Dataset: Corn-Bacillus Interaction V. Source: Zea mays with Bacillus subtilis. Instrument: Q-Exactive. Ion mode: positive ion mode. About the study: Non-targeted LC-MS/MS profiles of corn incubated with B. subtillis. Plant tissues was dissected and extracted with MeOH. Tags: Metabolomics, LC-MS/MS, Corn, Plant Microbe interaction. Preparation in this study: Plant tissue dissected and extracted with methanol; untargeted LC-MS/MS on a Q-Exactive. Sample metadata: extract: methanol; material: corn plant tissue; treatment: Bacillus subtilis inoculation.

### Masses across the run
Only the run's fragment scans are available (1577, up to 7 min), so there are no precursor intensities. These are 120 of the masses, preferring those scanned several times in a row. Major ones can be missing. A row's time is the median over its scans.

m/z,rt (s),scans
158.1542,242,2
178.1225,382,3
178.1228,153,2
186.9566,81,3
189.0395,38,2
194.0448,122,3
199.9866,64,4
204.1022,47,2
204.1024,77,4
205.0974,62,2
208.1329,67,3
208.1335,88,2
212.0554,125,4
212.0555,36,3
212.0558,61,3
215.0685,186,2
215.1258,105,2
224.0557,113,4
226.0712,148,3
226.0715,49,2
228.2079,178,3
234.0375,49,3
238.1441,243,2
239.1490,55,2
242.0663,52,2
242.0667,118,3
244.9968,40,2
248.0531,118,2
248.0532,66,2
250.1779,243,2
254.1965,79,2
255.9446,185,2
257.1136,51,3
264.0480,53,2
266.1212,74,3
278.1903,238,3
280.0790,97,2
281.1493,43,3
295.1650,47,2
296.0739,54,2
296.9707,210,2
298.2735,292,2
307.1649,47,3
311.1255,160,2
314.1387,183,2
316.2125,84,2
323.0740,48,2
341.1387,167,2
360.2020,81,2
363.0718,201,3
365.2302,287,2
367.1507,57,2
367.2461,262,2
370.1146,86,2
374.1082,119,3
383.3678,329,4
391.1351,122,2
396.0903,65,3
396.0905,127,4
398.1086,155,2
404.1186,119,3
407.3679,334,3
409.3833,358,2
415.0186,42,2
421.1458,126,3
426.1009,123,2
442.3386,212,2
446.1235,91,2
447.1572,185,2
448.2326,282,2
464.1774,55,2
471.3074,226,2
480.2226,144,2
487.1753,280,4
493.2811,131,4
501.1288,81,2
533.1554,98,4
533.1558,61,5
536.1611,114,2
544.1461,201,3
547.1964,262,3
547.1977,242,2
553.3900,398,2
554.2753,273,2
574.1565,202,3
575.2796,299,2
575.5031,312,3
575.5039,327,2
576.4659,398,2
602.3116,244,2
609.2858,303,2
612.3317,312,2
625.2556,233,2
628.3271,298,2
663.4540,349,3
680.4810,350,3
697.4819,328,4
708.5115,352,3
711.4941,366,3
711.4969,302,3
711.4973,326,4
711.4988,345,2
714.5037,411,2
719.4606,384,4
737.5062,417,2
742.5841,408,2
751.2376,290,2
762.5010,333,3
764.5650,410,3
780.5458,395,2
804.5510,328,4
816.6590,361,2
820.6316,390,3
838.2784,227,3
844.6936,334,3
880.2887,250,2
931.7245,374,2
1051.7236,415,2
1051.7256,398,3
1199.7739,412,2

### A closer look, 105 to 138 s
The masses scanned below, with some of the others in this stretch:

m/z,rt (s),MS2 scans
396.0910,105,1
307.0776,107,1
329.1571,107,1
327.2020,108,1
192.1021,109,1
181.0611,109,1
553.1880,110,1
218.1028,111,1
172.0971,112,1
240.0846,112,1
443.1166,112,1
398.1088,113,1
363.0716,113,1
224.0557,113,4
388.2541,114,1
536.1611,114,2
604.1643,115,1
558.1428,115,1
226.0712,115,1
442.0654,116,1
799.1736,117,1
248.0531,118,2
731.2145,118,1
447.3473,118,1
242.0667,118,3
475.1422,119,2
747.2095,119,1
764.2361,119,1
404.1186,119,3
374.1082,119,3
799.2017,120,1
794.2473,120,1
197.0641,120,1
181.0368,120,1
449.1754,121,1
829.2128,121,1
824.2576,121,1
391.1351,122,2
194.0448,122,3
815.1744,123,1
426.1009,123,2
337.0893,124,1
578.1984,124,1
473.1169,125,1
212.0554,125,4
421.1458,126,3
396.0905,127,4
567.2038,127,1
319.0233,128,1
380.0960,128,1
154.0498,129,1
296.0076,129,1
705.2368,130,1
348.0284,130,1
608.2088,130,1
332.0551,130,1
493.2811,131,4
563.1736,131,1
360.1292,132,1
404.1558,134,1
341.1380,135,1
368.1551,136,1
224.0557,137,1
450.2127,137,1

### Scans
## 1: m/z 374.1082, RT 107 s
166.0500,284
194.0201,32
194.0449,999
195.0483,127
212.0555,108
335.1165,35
C15H19NO10, [M+H]+: DIMBOA + O-Hex or an isomer (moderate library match). COc1ccc2c(c1)OC(OC1OC(CO)C(O)C(O)C1O)C(=O)N2O. (Organooxygen compounds).
Peak formulas, by exact mass: 166.0500 C8H8NO3+; 194.0449 C9H8NO4+; 212.0555 C9H10NO5+

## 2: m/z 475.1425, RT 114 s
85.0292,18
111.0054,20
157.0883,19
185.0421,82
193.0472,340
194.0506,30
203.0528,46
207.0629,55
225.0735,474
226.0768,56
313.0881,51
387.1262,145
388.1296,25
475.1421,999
Likely formula C18H28O13 ([M+Na]+, ion C18H28NaO13+). Confidence 0.97.
Peak formulas, by exact mass: 111.0054 C3H4NaO3+; 185.0421 C6H10NaO5+; 193.0472 C8H10NaO4+; 203.0528 C6H12NaO6+; 207.0629 C9H12NaO4+; 225.0735 C9H14NaO5+; 313.0881 C12H18NaO8+; 387.1262 C15H24NaO10+ (loss of C3H4O3); 475.1421 C18H28NaO13+ precursor

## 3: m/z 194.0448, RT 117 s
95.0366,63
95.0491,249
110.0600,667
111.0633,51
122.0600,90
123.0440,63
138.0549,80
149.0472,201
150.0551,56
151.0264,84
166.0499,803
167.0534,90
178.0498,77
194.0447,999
The ion is C9H8NO4+. May be an in-source fragment. Confidence 1.00.
Peak formulas, by exact mass: 95.0491 C6H7O+ (loss of C3HNO3); 110.0600 C6H8NO+ (loss of C3O3); 122.0600 C7H8NO+ (loss of C2O3); 123.0440 C7H7O2+ (loss of C2HNO2); 138.0549 C7H8NO2+ (loss of C2O2); 149.0472 C8H7NO2+•; 150.0551 C8H8NO2+ (loss of CO2); 151.0264 C7H5NO3+•; 166.0499 C8H8NO3+ (loss of CO); 194.0447 C9H8NO4+ precursor

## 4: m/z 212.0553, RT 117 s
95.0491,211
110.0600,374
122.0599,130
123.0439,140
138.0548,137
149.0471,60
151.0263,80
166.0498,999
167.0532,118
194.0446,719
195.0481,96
The ion is C9H10NO5+. Confidence 1.00. Class: Benzoxazines.
Peak formulas, by exact mass: 95.0491 C6H7O+; 110.0600 C6H8NO+; 122.0599 C7H8NO+ (loss of C2H2O4); 123.0439 C7H7O2+ (loss of C2H3NO3); 138.0548 C7H8NO2+ (loss of C2H2O3); 166.0498 C8H8NO3+ (loss of CH2O2); 194.0446 C9H8NO4+ (loss of H2O)

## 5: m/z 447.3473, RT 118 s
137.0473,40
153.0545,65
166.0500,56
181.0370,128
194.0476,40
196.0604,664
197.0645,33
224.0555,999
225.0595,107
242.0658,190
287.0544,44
The ion is C28H47O4+. This scan alone may not settle the call. Much of the strong signal is not assigned to this ion.

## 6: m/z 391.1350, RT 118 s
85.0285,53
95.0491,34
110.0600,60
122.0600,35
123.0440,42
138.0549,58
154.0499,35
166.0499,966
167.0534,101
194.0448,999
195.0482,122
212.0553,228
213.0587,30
Elutes with scan 1, and together they fit one molecule, C15H19NO10, as [M+H]+ there and [M+NH4]+ here. DIMBOA + O-Hex, COc1ccc2c(c1)OC(OC1OC(CO)C(O)C(O)C1O)C(=O)N2O or a close isomer (C15H19NO10, [M+NH4]+). Confidence 0.90. Class: Organooxygen compounds.
Peak formulas, by exact mass: 85.0285 C4H5O2+; 110.0600 C6H8NO+; 123.0440 C7H7O2+; 138.0549 C7H8NO2+; 166.0499 C8H8NO3+; 194.0448 C9H8NO4+; 212.0553 C9H10NO5+

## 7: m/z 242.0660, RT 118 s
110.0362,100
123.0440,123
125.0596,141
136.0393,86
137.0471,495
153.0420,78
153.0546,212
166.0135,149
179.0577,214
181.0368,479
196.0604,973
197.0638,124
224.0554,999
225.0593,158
The ion is C10H12NO6+. Confidence 1.00.
Peak formulas, by exact mass: 123.0440 C7H7O2+; 125.0596 C7H9O2+; 136.0393 C7H6NO2+; 137.0471 C7H7NO2+•; 153.0546 C8H9O3+ (loss of C2H3NO3); 166.0135 C7H4NO4+ (loss of C3H8O2); 179.0577 C9H9NO3+•; 181.0368 C8H7NO4+•; 196.0604 C9H10NO4+ (loss of CH2O2); 224.0554 C10H10NO5+ (loss of H2O)

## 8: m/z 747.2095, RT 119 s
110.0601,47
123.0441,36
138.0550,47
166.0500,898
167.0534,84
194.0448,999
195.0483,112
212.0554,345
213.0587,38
Elutes with scan 6, and the two masses fit one molecule, C15H19NO10, as [M+NH4]+ there and [2M+H]+ here. So this ion is probably C30H39N2O20+.
Peak formulas, by exact mass: 110.0601 C6H8NO+; 138.0550 C7H8NO2+; 166.0500 C8H8NO3+; 194.0448 C9H8NO4+; 212.0554 C9H10NO5+

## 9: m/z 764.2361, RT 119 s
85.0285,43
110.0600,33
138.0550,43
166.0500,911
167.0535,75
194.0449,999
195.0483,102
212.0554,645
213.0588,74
Elutes with scan 6, and together they fit one molecule, C15H19NO10, as [M+NH4]+ there and [2M+NH4]+ here. So this ion is probably C30H42N3O20+.
Peak formulas, by exact mass: 85.0285 C4H5O2+; 138.0550 C7H8NO2+; 166.0500 C8H8NO3+; 194.0449 C9H8NO4+; 212.0554 C9H10NO5+

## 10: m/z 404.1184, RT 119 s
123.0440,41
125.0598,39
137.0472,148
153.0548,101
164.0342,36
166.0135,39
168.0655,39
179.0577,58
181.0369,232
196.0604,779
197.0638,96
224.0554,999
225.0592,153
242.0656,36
[M+H]+ of C16H21NO11; a weak lead is COc1ccc2c(c1OC)OC(OC1OC(CO)C(O)C(O)C1O)C(=O)N2O or something close to it. Confidence 0.58. Class: Organooxygen compounds.
Peak formulas, by exact mass: 123.0440 C7H7O2+; 137.0472 C7H7NO2+•; 153.0548 C8H9O3+; 181.0369 C8H7NO4+•; 196.0604 C9H10NO4+; 224.0554 C10H10NO5+

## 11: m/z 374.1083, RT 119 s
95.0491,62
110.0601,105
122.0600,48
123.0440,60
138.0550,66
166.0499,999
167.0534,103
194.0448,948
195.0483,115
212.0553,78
Comes out with scan 6, and the two masses fit one molecule, C15H19NO10, as [M+NH4]+ there and [M+H]+ here. Level 3: C15H19NO10 | [M+H]+ | DIMBOA + O-Hex or isomer | COc1ccc2c(c1)OC(OC1OC(CO)C(O)C(O)C1O)C(=O)N2O.
Peak formulas, by exact mass: 95.0491 C6H7O+; 110.0601 C6H8NO+; 122.0600 C7H8NO+; 138.0550 C7H8NO2+; 166.0499 C8H8NO3+; 194.0448 C9H8NO4+; 212.0553 C9H10NO5+

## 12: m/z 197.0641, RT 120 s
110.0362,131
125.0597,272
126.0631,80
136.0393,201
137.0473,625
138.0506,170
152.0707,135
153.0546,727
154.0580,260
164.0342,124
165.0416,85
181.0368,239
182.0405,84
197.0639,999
Likely formula C9H9NO4 ([M+H]+, ion C9H10NO4+). What was isolated is the M+1 isotope of that ion. Confidence 0.91.

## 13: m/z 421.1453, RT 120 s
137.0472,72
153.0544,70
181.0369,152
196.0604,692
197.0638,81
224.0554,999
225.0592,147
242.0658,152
Likely COc1ccc2c(c1OC)OC(OC1OC(CO)C(O)C(O)C1O)C(=O)N2O or a close isomer (C16H21NO11, [M+NH4]+). Confidence 0.72. Class: Organooxygen compounds.
Peak formulas, by exact mass: 153.0544 C8H9O3+; 181.0369 C8H7NO4+•; 196.0604 C9H10NO4+; 224.0554 C10H10NO5+; 242.0658 C10H12NO6+

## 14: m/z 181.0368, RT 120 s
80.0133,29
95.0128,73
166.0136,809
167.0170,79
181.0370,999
Likely calcium adduct ion: CaC2H11N3O4+. Confidence 0.57.

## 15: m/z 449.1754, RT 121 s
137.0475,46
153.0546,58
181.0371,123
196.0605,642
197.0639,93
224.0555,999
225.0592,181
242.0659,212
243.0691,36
Likely formula C18H25NO11 ([M+NH4]+, ion C18H29N2O11+). Confidence 0.75.
Peak formulas, by exact mass: 153.0546 C8H9O3+; 181.0371 C8H7NO4+•; 196.0605 C9H10NO4+; 224.0555 C10H10NO5+; 242.0659 C10H12NO6+

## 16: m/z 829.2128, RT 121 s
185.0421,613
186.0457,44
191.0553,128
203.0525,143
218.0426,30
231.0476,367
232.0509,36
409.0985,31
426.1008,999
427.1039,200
Appears at about the same time as scan 10, and together they fit one molecule, C16H21NO11, as [M+H]+ there and [2M+Na]+ here. So this ion is probably C32H42N2NaO22+.
Peak formulas, by exact mass: 185.0421 C6H10NaO5+; 191.0553 C7H11O6+; 203.0525 C6H12NaO6+; 231.0476 C7H12NaO7+; 426.1008 C16H21NNaO11+

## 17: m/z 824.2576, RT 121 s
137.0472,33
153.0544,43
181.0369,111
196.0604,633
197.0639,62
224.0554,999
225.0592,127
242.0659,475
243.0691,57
Comes out with scan 10, and the two masses fit one molecule, C16H21NO11, as [M+H]+ there and [2M+NH4]+ here. [2M+NH4]+ of C16H21NO11; a weak lead is COc1ccc2c(c1OC)OC(OC1OC(CO)C(O)C(O)C1O)C(=O)N2O or something close to it. Confidence 0.65. Class: Organooxygen compounds. Another ion of the same compound would help confirm this.
Peak formulas, by exact mass: 153.0544 C8H9O3+; 181.0369 C8H7NO4+•; 196.0604 C9H10NO4+; 224.0554 C10H10NO5+; 242.0659 C10H12NO6+

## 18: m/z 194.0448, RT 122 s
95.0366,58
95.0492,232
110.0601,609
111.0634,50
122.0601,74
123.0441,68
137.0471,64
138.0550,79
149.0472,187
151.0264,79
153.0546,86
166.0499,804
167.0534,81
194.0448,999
The ion is C9H8NO4+. Confidence 1.00.
Peak formulas, by exact mass: 95.0492 C6H7O+ (loss of C3HNO3); 110.0601 C6H8NO+ (loss of C3O3); 122.0601 C7H8NO+ (loss of C2O3); 123.0441 C7H7O2+ (loss of C2HNO2); 138.0550 C7H8NO2+ (loss of C2O2); 149.0472 C8H7NO2+•; 166.0499 C8H8NO3+ (loss of CO); 194.0448 C9H8NO4+ precursor

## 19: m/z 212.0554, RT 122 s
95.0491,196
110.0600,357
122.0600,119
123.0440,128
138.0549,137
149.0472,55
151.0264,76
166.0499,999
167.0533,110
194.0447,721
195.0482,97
The ion is C9H10NO5+. Confidence 1.00.
Peak formulas, by exact mass: 95.0491 C6H7O+; 110.0600 C6H8NO+; 122.0600 C7H8NO+ (loss of C2H2O4); 123.0440 C7H7O2+ (loss of C2H3NO3); 138.0549 C7H8NO2+ (loss of C2H2O3); 166.0499 C8H8NO3+ (loss of CH2O2); 194.0447 C9H8NO4+ (loss of H2O)

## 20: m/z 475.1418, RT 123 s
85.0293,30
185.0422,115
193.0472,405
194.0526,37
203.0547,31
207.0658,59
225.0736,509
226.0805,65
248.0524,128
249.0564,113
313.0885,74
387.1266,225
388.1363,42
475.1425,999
Likely formula C18H28O13 ([M+Na]+, ion C18H28NaO13+). Confidence 0.95.
Peak formulas, by exact mass: 85.0293 C4H5O2+; 185.0422 C6H10NaO5+; 193.0472 C8H10NaO4+; 203.0547 C8H11O6+; 207.0658 C11H11O4+; 225.0736 C9H14NaO5+; 248.0524 C9H12O8+•; 313.0885 C12H18NaO8+; 387.1266 C15H24NaO10+ (loss of C3H4O3); 475.1425 C18H28NaO13+ precursor

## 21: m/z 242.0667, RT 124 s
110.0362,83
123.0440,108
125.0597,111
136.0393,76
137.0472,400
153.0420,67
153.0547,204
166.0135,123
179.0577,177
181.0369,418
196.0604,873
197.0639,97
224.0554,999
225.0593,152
The ion is C10H12NO6+. Confidence 1.00.
Peak formulas, by exact mass: 123.0440 C7H7O2+; 125.0597 C7H9O2+; 136.0393 C7H6NO2+; 137.0472 C7H7NO2+•; 153.0547 C8H9O3+ (loss of C2H3NO3); 166.0135 C7H4NO4+ (loss of C3H8O2); 179.0577 C9H9NO3+•; 181.0369 C8H7NO4+•; 196.0604 C9H10NO4+ (loss of CH2O2); 224.0554 C10H10NO5+ (loss of H2O)

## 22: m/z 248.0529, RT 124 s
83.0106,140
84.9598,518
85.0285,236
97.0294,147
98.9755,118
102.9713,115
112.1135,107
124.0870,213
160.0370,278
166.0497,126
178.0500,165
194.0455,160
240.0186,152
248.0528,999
The ion is C10H11NNaO5+. Another ion of the same compound would help confirm this.

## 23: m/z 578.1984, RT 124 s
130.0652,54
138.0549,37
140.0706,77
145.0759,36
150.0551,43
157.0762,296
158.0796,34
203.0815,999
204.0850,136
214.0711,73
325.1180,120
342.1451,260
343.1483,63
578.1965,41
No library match. Candidate ion formulas, none certain: C18H38N5O12P2+, score 0.10. By mass alone: 157.0762 C10H9N2+, 140.0706 C7H10NO2+, 130.0652 C9H8N+.

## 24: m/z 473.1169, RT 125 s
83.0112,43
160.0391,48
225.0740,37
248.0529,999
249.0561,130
Best ion formula, uncertain: C20H22N2NaO10+. Confidence 0.57.
Peak formulas, by exact mass: 83.0112 C2H4NaO2+; 160.0391 C9H6NO2+; 248.0529 C10H11NNaO5+

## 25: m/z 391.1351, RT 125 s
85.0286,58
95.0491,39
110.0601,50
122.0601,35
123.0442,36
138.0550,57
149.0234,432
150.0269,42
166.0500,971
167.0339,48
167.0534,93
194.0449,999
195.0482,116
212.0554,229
This mass peaks at the same time as that of scan 1, and the two masses fit one molecule, C15H19NO10, as [M+H]+ there and [M+NH4]+ here. Likely DIMBOA + O-Hex, COc1ccc2c(c1)OC(OC1OC(CO)C(O)C(O)C1O)C(=O)N2O or a close isomer (C15H19NO10, [M+NH4]+). Confidence 0.90. Class: Organooxygen compounds.
Peak formulas, by exact mass: 85.0286 C4H5O2+; 110.0601 C6H8NO+; 138.0550 C7H8NO2+; 149.0234 C8H5O3+; 166.0500 C8H8NO3+; 167.0339 C8H7O4+; 194.0449 C9H8NO4+; 212.0554 C9H10NO5+

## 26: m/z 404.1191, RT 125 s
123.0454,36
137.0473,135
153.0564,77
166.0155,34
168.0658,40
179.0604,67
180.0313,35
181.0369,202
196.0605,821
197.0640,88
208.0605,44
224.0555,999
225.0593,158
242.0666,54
[M+H]+ of C16H21NO11; a weak lead is COc1ccc2c(c1OC)OC(OC1OC(CO)C(O)C(O)C1O)C(=O)N2O or something close to it. Confidence 0.58. Class: Organooxygen compounds.
Peak formulas, by exact mass: 137.0473 C7H7NO2+•; 168.0658 C8H10NO3+; 181.0369 C8H7NO4+•; 196.0605 C9H10NO4+; 208.0605 C10H10NO4+; 224.0555 C10H10NO5+; 242.0666 C10H12NO6+

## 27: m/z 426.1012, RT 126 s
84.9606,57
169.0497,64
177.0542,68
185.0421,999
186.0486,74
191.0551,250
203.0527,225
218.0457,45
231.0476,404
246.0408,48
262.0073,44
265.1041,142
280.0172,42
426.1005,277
Elutes with scan 13, and the two masses fit one molecule, C16H21NO11, as [M+NH4]+ there and [M+Na]+ here. So this ion is probably C16H21NNaO11+.
Peak formulas, by exact mass: 169.0497 C8H9O4+; 177.0542 C10H9O3+; 185.0421 C6H10NaO5+; 191.0551 C7H11O6+; 203.0527 C6H12NaO6+; 218.0457 C11H8NO4+; 231.0476 C7H12NaO7+; 265.1041 C12H18NaO5+; 426.1005 C16H21NNaO11+ precursor
Candidates for C16H21NO11 [M+Na]+, with the chance of each: COc1ccc2c(c1OC)OC(OC1OC(CO)C(O)C(O)C1O)C(=O)N2O 0.38; COc1ccc2c(c1)OC(O)(C1(O)C(O)OC(CO)C(O)C1O)C(=O)N2OC 0.04; COc1cc2c(cc1OC)N(O)C(=O)C(OC1OC(CO)C(O)C(O)C1O)O2 (in silico) 0.03; COc1c(CO)ccc2c1OC(OC1OC(CO)C(O)C(O)C1O)C(=O)N2O 0.03; something else 0.52

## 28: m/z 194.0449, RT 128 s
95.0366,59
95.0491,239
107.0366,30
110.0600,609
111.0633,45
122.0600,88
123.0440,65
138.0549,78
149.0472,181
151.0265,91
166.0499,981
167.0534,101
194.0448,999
The ion is C9H8NO4+. Confidence 1.00.
Peak formulas, by exact mass: 95.0491 C6H7O+ (loss of C3HNO3); 110.0600 C6H8NO+ (loss of C3O3); 122.0600 C7H8NO+ (loss of C2O3); 123.0440 C7H7O2+ (loss of C2HNO2); 138.0549 C7H8NO2+ (loss of C2O2); 149.0472 C8H7NO2+•; 166.0499 C8H8NO3+ (loss of CO); 194.0448 C9H8NO4+ precursor

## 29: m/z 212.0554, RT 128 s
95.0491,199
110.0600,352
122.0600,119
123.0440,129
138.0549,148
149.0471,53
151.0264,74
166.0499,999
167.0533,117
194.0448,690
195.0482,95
The ion is C9H10NO5+. Confidence 1.00. Class: Benzoxazines.
Peak formulas, by exact mass: 95.0491 C6H7O+; 110.0600 C6H8NO+; 122.0600 C7H8NO+ (loss of C2H2O4); 123.0440 C7H7O2+ (loss of C2H3NO3); 138.0549 C7H8NO2+ (loss of C2H2O3); 166.0499 C8H8NO3+ (loss of CH2O2); 194.0448 C9H8NO4+ (loss of H2O)

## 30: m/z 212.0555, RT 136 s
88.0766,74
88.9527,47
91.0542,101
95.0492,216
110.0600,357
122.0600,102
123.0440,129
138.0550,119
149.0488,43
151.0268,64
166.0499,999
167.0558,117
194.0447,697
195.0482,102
Likely DIMBOA, COc1ccc2c(c1)OC(O)C(=O)N2O (C9H9NO5, [M+H]+). Confidence 0.79. Class: Benzoxazines.
Peak formulas, by exact mass: 91.0542 C7H7+; 95.0492 C6H7O+; 110.0600 C6H8NO+; 122.0600 C7H8NO+ (loss of C2H2O4); 123.0440 C7H7O2+ (loss of C2H3NO3); 138.0550 C7H8NO2+ (loss of C2H2O3); 166.0499 C8H8NO3+ (loss of CH2O2); 194.0447 C9H8NO4+ (loss of H2O)
Candidates for C9H9NO5 [M+H]+, with the chance of each: DIMBOA, COc1ccc2c(c1)OC(O)C(=O)N2O 0.79; something else 0.21

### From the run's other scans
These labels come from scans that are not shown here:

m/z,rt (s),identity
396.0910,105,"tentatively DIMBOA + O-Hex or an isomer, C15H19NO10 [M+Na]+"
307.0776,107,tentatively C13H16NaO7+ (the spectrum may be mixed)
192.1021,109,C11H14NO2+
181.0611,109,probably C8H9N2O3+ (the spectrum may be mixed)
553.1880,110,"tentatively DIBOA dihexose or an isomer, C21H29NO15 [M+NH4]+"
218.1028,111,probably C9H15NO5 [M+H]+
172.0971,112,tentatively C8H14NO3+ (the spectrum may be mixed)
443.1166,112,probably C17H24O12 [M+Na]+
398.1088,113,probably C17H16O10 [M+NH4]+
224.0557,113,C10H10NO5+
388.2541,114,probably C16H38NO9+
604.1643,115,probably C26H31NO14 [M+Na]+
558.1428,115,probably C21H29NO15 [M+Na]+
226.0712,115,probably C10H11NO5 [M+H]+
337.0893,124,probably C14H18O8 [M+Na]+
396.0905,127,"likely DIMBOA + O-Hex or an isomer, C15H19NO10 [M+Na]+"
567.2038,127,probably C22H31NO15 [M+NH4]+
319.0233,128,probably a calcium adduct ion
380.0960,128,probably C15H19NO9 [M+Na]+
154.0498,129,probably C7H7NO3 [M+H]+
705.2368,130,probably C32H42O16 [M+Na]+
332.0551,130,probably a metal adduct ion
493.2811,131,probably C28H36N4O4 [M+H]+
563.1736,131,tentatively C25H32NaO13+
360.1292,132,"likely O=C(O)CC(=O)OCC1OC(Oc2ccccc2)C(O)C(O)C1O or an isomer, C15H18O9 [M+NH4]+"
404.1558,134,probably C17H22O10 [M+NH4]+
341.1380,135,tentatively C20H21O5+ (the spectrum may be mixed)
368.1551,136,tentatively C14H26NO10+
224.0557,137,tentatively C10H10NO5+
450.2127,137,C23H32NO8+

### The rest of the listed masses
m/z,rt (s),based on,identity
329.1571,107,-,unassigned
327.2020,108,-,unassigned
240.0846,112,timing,probably [M+Na]+ of the molecule that gives 218.1028 (C9H15NO5)
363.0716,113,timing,probably [M+H-H2O]+ of the molecule that gives 398.1088 (C17H16O10)
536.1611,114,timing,probably [M+H]+ of the molecule that gives 553.1880 (tentatively DIBOA dihexose or an isomer)
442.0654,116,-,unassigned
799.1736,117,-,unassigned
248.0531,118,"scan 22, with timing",probably [M+Na]+ of the molecule that gives 226.0712 (C10H11NO5)
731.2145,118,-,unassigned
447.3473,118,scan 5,probably C28H47O4+ (the spectrum may be mixed)
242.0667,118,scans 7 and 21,C10H12NO6+
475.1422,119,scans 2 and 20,probably C18H28O13 [M+Na]+
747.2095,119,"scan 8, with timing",probably [2M+H]+ of the molecule that gives 391.1351 (DIMBOA + O-Hex or an isomer)
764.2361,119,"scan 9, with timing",probably [2M+NH4]+ of the molecule that gives 391.1351 (DIMBOA + O-Hex or an isomer)
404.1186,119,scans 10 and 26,"tentatively COc1ccc2c(c1OC)OC(OC1OC(CO)C(O)C(O)C1O)C(=O)N2O or an isomer, C16H21NO11 [M+H]+"
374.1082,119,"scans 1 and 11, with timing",probably [M+H]+ of the molecule that gives 391.1351 (DIMBOA + O-Hex or an isomer)
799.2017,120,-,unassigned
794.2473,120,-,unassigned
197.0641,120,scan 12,perhaps an isotope peak of C9H10NO4+
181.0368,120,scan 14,probably a calcium adduct ion
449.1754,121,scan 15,probably C18H25NO11 [M+NH4]+
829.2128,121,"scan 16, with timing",probably [2M+Na]+ of the molecule that gives 404.1186 (C16H21NO11)
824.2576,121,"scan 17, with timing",probably [2M+NH4]+ of the molecule that gives 404.1186 (C16H21NO11)
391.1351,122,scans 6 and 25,"DIMBOA + O-Hex or an isomer, C15H19NO10 [M+NH4]+"
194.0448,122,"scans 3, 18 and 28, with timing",probably [M+H-H2O]+ of the molecule that gives 212.0554 (likely DIMBOA)
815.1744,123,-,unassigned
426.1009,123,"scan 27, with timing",probably [M+Na]+ of the molecule that gives 421.1458 (C16H21NO11)
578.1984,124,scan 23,unassigned
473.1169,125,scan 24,tentatively C20H22N2NaO10+
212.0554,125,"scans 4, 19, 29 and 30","likely DIMBOA, C9H9NO5 [M+H]+"
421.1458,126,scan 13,"likely COc1ccc2c(c1OC)OC(OC1OC(CO)C(O)C(O)C1O)C(=O)N2O or an isomer, C16H21NO11 [M+NH4]+"
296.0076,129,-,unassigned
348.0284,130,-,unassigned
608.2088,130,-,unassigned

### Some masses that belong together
- At 110 s, 2 masses probably come from one molecule, tentatively DIBOA dihexose or an isomer (C21H29NO15): 553.1880 [M+NH4]+ and 536.1611 [M+H]+.
- At 111 s, 2 masses probably come from one molecule, C9H15NO5: 218.1028 [M+H]+ and 240.0846 [M+Na]+.
- At 113 s, 2 masses probably come from one molecule, C17H16O10: 398.1088 [M+NH4]+ and 363.0716 [M+H-H2O]+.
- At 115 s, 2 masses probably come from one molecule, C10H11NO5: 226.0712 [M+H]+ and 248.0531 [M+Na]+.
- At 119 s, 3 masses probably come from one molecule, tentatively COc1ccc2c(c1OC)OC(OC1OC(CO)C(O)C(O)C1O)C(=O)N2O or an isomer (C16H21NO11): 404.1186 [M+H]+, 829.2128 [2M+Na]+ and 824.2576 [2M+NH4]+.
- At 122 s, 4 masses probably come from one molecule, DIMBOA + O-Hex or an isomer (C15H19NO10): 391.1351 [M+NH4]+, 374.1082 [M+H]+, 747.2095 [2M+H]+ and 764.2361 [2M+NH4]+.
- At 125 s, 2 masses probably come from one molecule, likely DIMBOA (C9H9NO5): 212.0554 [M+H]+ and 194.0448 [M+H-H2O]+.
- At 126 s, 2 masses probably come from one molecule, likely COc1ccc2c(c1OC)OC(OC1OC(CO)C(O)C(O)C1O)C(=O)N2O or an isomer (C16H21NO11): 421.1458 [M+NH4]+ and 426.1009 [M+Na]+.